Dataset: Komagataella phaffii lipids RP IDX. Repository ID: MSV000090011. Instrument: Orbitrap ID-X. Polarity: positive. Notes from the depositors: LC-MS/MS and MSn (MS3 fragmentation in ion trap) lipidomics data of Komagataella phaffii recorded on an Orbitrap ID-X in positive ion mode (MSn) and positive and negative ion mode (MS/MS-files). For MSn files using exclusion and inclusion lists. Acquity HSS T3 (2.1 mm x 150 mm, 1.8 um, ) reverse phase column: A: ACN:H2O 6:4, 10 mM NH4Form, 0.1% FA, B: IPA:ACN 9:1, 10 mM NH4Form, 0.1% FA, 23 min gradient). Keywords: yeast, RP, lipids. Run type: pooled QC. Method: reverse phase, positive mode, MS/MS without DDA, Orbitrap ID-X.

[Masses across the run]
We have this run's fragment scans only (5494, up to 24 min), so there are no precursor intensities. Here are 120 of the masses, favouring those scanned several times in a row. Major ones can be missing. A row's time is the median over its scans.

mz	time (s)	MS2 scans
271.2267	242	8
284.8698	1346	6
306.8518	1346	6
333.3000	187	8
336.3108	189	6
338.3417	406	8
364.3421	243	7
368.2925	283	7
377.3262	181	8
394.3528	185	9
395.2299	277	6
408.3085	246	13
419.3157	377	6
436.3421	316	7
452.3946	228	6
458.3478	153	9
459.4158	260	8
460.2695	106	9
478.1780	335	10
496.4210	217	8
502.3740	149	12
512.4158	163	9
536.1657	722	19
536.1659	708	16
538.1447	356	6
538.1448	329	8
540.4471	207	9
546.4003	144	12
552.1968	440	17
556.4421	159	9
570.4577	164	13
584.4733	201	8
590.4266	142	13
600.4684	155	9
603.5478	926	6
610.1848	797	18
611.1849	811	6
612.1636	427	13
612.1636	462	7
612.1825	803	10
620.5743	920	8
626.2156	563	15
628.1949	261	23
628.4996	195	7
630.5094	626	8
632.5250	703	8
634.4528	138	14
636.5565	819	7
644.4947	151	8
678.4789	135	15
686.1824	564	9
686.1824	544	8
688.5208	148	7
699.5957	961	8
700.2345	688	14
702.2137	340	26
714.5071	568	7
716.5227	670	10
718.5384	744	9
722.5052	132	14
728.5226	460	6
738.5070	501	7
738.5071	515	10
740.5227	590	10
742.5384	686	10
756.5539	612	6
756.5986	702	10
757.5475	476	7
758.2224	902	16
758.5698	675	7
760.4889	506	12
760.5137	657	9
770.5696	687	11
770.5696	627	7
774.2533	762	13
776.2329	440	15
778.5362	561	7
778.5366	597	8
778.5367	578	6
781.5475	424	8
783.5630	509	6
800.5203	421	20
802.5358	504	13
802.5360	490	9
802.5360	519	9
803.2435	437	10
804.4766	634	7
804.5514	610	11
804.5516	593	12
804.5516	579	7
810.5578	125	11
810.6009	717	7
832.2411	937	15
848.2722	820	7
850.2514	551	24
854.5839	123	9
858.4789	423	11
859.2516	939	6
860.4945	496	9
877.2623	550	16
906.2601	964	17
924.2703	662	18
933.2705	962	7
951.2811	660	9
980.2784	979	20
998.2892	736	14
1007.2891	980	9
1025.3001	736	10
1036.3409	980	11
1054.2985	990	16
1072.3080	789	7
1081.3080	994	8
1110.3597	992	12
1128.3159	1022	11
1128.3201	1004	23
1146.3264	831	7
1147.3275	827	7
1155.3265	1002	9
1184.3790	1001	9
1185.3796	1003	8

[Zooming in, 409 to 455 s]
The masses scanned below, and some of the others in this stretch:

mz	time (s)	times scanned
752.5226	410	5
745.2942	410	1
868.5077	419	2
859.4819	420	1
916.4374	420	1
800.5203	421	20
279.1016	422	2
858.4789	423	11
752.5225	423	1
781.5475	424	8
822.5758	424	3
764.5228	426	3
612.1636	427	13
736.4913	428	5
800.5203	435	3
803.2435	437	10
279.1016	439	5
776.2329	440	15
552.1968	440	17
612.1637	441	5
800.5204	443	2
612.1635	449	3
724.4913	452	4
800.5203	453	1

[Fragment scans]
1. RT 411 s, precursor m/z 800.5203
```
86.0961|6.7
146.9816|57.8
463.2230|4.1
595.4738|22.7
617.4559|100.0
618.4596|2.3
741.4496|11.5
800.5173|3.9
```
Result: The ion is C44H76NNaO8P+. Estimated probability 0.97. Likely class: Glycerophospholipids.
Assigned peaks:
- 800.5173 precursor
- 617.4559 C41H61O4+
- 595.4738 C42H61NO+•
- 463.2230 C25H36O6P+
- 146.9816 C2H5NaO4P+
- 86.0961 C5H12N+

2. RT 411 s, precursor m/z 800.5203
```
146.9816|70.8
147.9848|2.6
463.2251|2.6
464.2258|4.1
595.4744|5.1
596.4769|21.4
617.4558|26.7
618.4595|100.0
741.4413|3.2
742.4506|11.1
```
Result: A weak lead: PC 36:6, C44H76NO8P, [M+Na]+. Estimated probability 0.54.
Assigned peaks:
- 618.4595 C35H66NNaO4P+
- 617.4558 C41H61O4+
- 596.4769 C33H68NNaO4P+
- 146.9816 C2H5NaO4P+

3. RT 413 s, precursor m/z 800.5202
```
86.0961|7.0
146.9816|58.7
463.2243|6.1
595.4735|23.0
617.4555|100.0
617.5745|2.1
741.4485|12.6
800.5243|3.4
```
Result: The ion is C44H76NNaO8P+. Estimated probability 0.97. Likely class: Glycerophospholipids.
Assigned peaks:
- 800.5243 precursor
- 617.4555 C41H61O4+
- 595.4735 C42H61NO+•
- 463.2243 C25H36O6P+
- 146.9816 C2H5NaO4P+
- 86.0961 C5H12N+

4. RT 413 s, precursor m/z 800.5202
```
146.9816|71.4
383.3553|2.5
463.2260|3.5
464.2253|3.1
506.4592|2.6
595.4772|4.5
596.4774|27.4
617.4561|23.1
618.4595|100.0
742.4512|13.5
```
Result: A weak lead: PC 36:6, C44H76NO8P, [M+Na]+. Estimated probability 0.54.
Assigned peaks:
- 742.4512 C41H68NaO8P+•
- 618.4595 C35H66NNaO4P+
- 617.4561 C41H61O4+
- 146.9816 C2H5NaO4P+

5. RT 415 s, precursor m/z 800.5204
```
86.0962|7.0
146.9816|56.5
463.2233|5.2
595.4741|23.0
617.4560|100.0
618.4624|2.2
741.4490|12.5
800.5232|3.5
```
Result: Ion C44H76NNaO8P+, likely [M+Na]+ of C44H76NO8P; structure open. Estimated probability 0.91. Likely class: Glycerophospholipids.
Assigned peaks:
- 800.5232 precursor
- 617.4560 C41H61O4+
- 595.4741 C42H61NO+•
- 463.2233 C25H36O6P+
- 146.9816 C2H5NaO4P+
- 86.0962 C5H12N+

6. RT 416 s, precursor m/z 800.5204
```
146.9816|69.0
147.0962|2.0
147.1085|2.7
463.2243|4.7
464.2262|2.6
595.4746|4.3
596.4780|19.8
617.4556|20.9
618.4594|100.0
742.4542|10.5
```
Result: A weak lead: PC 36:6, C44H76NO8P, [M+Na]+. Estimated probability 0.54.
Assigned peaks:
- 742.4542 C41H68NaO8P+•
- 618.4594 C35H66NNaO4P+
- 617.4556 C41H61O4+
- 463.2243 C25H36O6P+
- 146.9816 C2H5NaO4P+

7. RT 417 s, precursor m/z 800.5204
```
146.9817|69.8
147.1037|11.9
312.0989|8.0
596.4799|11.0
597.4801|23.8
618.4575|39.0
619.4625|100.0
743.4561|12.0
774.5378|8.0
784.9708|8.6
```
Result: Ion C44H76NNaO8P+, likely [M+Na]+ of C44H76NO8P; structure open. Estimated probability 0.88. Likely class: Glycerophospholipids. A better scan would help confirm this.
Assigned peaks:
- 147.1037 C10H13N+•
- 146.9817 C2H5NaO4P+

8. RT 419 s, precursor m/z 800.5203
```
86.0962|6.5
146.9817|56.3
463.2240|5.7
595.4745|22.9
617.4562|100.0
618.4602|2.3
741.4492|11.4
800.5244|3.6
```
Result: Ion C44H76NNaO8P+, likely [M+Na]+ of C44H76NO8P; structure open. Estimated probability 0.91. Likely class: Glycerophospholipids.
Assigned peaks:
- 800.5244 precursor
- 617.4562 C41H61O4+
- 595.4745 C42H61NO+•
- 463.2240 C25H36O6P+
- 146.9817 C2H5NaO4P+
- 86.0962 C5H12N+

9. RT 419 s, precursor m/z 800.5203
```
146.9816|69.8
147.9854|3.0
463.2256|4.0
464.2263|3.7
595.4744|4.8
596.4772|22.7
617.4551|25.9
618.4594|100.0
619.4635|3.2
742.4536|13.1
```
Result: A weak lead: PC 36:6, C44H76NO8P, [M+Na]+. Estimated probability 0.54.
Assigned peaks:
- 742.4536 C41H68NaO8P+•
- 618.4594 C35H66NNaO4P+
- 617.4551 C41H61O4+
- 596.4772 C33H68NNaO4P+
- 146.9816 C2H5NaO4P+

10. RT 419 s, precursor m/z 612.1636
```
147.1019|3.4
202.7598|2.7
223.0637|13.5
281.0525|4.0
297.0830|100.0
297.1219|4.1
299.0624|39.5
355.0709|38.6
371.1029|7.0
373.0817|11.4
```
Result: Reads as siloxane background ion. A better scan would help confirm this. Estimated probability 0.93.

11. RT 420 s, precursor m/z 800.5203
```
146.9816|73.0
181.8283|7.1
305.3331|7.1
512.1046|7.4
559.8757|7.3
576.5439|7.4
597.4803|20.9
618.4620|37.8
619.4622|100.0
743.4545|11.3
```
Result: Ion C44H76NNaO8P+, likely [M+Na]+ of C44H76NO8P; structure open. Estimated probability 0.88. Likely class: Glycerophospholipids. A better scan would help confirm this.
Assigned peaks:
- 146.9816 C2H5NaO4P+

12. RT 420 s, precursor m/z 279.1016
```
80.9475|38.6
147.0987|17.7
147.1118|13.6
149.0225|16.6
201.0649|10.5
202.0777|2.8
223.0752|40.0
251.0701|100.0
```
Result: Best ion formula, uncertain: C18H15O3+. Estimated probability 0.67.
Assigned peaks:
- 251.0701 C16H11O3+ (loss of C2H4)
- 223.0752 C15H11O2+ (loss of C3H4O)
- 149.0225 C8H5O3+

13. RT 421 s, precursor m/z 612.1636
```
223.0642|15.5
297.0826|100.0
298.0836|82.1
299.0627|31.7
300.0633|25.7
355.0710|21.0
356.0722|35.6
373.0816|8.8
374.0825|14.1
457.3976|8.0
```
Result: Reads as siloxane background ion. A better scan would help confirm this. Estimated probability 0.93.

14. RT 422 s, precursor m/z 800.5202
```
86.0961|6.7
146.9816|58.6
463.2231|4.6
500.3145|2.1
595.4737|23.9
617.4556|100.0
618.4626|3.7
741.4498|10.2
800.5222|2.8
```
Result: The ion is C44H76NNaO8P+. Estimated probability 0.97. Likely class: Glycerophospholipids.
Assigned peaks:
- 800.5222 precursor
- 617.4556 C41H61O4+
- 595.4737 C42H61NO+•
- 463.2231 C25H36O6P+
- 146.9816 C2H5NaO4P+
- 86.0961 C5H12N+

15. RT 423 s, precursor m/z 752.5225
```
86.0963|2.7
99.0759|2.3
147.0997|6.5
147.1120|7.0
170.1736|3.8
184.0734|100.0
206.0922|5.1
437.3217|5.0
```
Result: Level 3: PC 34:5 | C42H74NO8P | [M+H]+.
Assigned peaks:
- 184.0734 C5H15NO4P+

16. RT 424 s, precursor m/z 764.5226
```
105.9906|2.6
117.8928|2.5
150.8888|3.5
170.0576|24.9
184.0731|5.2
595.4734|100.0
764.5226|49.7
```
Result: Ion C43H75NO8P+, likely [M+H]+ of C43H74NO8P; structure open. Estimated probability 0.95. Likely class: Glycerophospholipids.
Assigned peaks:
- 764.5226 precursor
- 595.4734 C42H61NO+•
- 184.0731 C5H15NO4P+
- 170.0576 C4H13NO4P+

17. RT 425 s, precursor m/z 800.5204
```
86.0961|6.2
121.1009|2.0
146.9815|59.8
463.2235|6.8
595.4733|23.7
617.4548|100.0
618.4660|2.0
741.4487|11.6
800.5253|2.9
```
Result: The ion is C44H76NNaO8P+. Estimated probability 0.97. Likely class: Glycerophospholipids.
Assigned peaks:
- 800.5253 precursor
- 617.4548 C41H61O4+
- 595.4733 C42H61NO+•
- 463.2235 C25H36O6P+
- 146.9815 C2H5NaO4P+
- 86.0961 C5H12N+

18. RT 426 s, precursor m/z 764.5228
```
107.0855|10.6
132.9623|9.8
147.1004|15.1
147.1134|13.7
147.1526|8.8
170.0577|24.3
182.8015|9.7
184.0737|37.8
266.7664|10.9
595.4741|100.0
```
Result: Lipid PE 38:6 (C43H74NO8P, [M+H]+); chains and positions are not fixed. Estimated probability 1.00.
Assigned peaks:
- 595.4741 C42H61NO+•
- 184.0737 C5H15NO4P+
- 170.0577 C4H13NO4P+
- 147.1004 C7H15O3+
- 107.0855 C8H11+

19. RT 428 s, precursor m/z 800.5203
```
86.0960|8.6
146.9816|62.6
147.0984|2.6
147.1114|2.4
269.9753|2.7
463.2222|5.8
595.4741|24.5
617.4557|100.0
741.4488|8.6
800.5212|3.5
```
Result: The ion is C44H76NNaO8P+. Estimated probability 0.97. Likely class: Glycerophospholipids.
Assigned peaks:
- 800.5212 precursor
- 617.4557 C41H61O4+
- 595.4741 C42H61NO+•
- 146.9816 C2H5NaO4P+
- 86.0960 C5H12N+

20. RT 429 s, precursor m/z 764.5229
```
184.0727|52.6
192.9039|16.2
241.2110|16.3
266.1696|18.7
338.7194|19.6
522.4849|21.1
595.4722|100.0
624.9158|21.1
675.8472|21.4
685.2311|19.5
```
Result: Best ion formula, uncertain: C43H75NO8P+.

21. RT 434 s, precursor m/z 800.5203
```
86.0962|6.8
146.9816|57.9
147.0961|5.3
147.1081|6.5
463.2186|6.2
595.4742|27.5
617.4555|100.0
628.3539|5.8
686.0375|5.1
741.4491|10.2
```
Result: Ion C44H76NNaO8P+, likely [M+Na]+ of C44H76NO8P; structure open. Estimated probability 0.90. Likely class: Glycerophospholipids.
Assigned peaks:
- 617.4555 C41H61O4+
- 595.4742 C42H61NO+•
- 146.9816 C2H5NaO4P+
- 86.0962 C5H12N+

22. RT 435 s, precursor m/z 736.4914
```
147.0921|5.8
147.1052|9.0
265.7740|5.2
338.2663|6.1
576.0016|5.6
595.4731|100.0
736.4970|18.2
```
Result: [M+H]+ of PE 36:6, C41H70NO8P (rule-based lipid annotation).

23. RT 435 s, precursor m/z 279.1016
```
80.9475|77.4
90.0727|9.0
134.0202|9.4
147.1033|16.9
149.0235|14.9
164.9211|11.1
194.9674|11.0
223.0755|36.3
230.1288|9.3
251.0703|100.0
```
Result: Best ion formula, uncertain: C18H15O3+. This spectrum alone may not be enough to confirm it. Estimated probability 0.79.
Assigned peaks:
- 251.0703 C16H11O3+ (loss of C2H4)
- 223.0755 C15H11O2+ (loss of C3H4O)
- 149.0235 C8H5O3+
Structure candidates for C18H14O3 [M+H]+, most likely first:
- 2-ethoxy-3-phenylnaphthalene-1,4-dione, CCOC1=C(c2ccccc2)C(=O)c2ccccc2C1=O 0.18
- something else 0.82

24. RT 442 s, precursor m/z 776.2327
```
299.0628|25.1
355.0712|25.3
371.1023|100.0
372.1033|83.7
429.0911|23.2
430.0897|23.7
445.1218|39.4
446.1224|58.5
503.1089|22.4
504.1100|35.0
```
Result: Reads as siloxane background ion. A better scan would help confirm this. Estimated probability 0.93.

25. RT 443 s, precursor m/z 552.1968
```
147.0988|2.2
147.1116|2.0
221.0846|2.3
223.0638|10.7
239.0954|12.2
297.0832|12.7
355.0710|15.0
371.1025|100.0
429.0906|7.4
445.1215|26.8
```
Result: Reads as siloxane background ion. A better scan would help confirm this. Estimated probability 0.93.

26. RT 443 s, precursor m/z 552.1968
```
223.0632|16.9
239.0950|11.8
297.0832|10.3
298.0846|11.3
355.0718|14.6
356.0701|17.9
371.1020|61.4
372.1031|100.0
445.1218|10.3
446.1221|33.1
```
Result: Reads as siloxane background ion. A better scan would help confirm this. Estimated probability 0.93.

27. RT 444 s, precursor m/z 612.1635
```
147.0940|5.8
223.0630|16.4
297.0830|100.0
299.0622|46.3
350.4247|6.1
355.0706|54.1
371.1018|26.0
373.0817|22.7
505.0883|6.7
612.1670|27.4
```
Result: Reads as siloxane background ion. A better scan would help confirm this. Estimated probability 0.93.

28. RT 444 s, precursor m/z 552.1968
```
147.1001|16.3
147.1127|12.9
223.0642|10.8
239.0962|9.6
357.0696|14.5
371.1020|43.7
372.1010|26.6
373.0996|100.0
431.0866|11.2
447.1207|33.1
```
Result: Reads as siloxane background ion. A better scan would help confirm this. Estimated probability 0.93.

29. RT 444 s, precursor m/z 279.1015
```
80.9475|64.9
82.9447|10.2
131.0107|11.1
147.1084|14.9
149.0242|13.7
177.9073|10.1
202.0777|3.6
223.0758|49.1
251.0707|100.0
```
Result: Best ion formula, uncertain: C18H15O3+. This spectrum alone may not be enough to confirm it. Estimated probability 0.82.
Assigned peaks:
- 251.0707 C16H11O3+ (loss of C2H4)
- 223.0758 C15H11O2+ (loss of C3H4O)
Structure candidates for C18H14O3 [M+H]+, most likely first:
- 2-ethoxy-3-phenylnaphthalene-1,4-dione, CCOC1=C(c2ccccc2)C(=O)c2ccccc2C1=O 0.18
- something else 0.82

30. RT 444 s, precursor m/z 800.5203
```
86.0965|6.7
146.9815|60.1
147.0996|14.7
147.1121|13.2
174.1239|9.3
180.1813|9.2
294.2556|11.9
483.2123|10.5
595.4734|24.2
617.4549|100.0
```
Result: Ion C44H76NNaO8P+, likely [M+Na]+ of C44H76NO8P; structure open. Estimated probability 0.85. Likely class: Glycerophospholipids.
Assigned peaks:
- 617.4549 C41H61O4+
- 595.4734 C42H61NO+•
- 146.9815 C2H5NaO4P+
- 86.0965 C5H12N+

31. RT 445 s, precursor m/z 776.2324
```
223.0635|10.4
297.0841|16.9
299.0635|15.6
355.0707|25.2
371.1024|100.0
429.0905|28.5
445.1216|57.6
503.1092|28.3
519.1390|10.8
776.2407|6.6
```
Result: Reads as siloxane background ion. A better scan would help confirm this. Estimated probability 0.93.

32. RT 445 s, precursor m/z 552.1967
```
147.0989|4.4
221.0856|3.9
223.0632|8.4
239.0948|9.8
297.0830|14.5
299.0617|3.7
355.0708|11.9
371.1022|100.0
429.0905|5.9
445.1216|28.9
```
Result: Reads as siloxane background ion. A better scan would help confirm this. Estimated probability 0.93.

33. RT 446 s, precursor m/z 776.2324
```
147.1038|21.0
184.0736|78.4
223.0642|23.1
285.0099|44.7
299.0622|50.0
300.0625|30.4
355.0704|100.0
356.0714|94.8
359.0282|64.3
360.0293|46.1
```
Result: Reads as siloxane background ion. Estimated probability 0.95.

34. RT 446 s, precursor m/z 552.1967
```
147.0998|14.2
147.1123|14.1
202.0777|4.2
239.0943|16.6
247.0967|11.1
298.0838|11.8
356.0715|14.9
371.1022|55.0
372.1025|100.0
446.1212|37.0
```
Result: Reads as siloxane background ion. A better scan would help confirm this. Estimated probability 0.93.

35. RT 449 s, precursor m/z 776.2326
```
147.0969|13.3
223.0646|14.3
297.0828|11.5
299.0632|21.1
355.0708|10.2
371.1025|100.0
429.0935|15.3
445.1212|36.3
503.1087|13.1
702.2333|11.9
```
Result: Reads as siloxane background ion. A better scan would help confirm this. Estimated probability 0.93.

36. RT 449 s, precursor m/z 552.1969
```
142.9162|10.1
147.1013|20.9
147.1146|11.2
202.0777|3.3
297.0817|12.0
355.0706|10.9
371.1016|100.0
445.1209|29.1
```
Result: Reads as siloxane background ion. A better scan would help confirm this. Estimated probability 0.93.

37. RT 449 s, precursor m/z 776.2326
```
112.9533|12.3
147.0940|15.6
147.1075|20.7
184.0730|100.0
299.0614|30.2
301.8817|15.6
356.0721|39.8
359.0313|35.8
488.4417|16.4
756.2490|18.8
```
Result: Reads as siloxane background ion. A better scan would help confirm this. Estimated probability 0.93.

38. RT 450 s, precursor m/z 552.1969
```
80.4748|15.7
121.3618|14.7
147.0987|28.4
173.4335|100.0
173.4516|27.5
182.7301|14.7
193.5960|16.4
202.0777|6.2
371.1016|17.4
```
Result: Reads as siloxane background ion. A better scan would help confirm this. Estimated probability 0.93.

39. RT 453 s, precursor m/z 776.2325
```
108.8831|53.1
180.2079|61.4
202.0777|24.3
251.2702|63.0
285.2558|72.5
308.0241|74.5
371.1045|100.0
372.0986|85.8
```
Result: Reads as siloxane background ion. A better scan would help confirm this. Estimated probability 0.93.

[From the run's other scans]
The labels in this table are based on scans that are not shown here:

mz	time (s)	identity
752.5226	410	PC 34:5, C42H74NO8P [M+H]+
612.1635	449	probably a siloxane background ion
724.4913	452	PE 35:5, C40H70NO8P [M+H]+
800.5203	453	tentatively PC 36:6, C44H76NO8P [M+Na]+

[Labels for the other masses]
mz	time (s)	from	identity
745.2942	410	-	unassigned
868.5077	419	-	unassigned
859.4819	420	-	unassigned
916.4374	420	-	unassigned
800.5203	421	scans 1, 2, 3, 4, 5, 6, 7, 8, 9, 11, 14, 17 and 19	tentatively PC 36:6, C44H76NO8P [M+Na]+
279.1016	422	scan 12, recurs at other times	tentatively C18H15O3+ (perhaps background, or a peak's tail)
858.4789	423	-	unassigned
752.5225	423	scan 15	PC 34:5, C42H74NO8P [M+H]+
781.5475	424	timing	probably [M+NH4]+ of the molecule that gives 764.5228 (PE 38:6)
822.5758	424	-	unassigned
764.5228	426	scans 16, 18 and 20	PE 38:6, C43H74NO8P [M+H]+
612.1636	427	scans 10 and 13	probably a siloxane background ion
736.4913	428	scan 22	PE 36:6, C41H70NO8P [M+H]+
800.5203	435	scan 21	probably C44H76NO8P [M+Na]+
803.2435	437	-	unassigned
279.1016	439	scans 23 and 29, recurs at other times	tentatively C18H15O3+ (perhaps background, or a peak's tail)
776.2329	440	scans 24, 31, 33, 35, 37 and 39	probably a siloxane background ion
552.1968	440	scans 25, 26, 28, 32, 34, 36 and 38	probably a siloxane background ion
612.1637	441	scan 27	probably a siloxane background ion
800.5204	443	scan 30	probably C44H76NO8P [M+Na]+

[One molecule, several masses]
- At 426 s, 2 masses probably come from one molecule, PE 38:6 (C43H74NO8P): 764.5228 [M+H]+ and 781.5475 [M+NH4]+.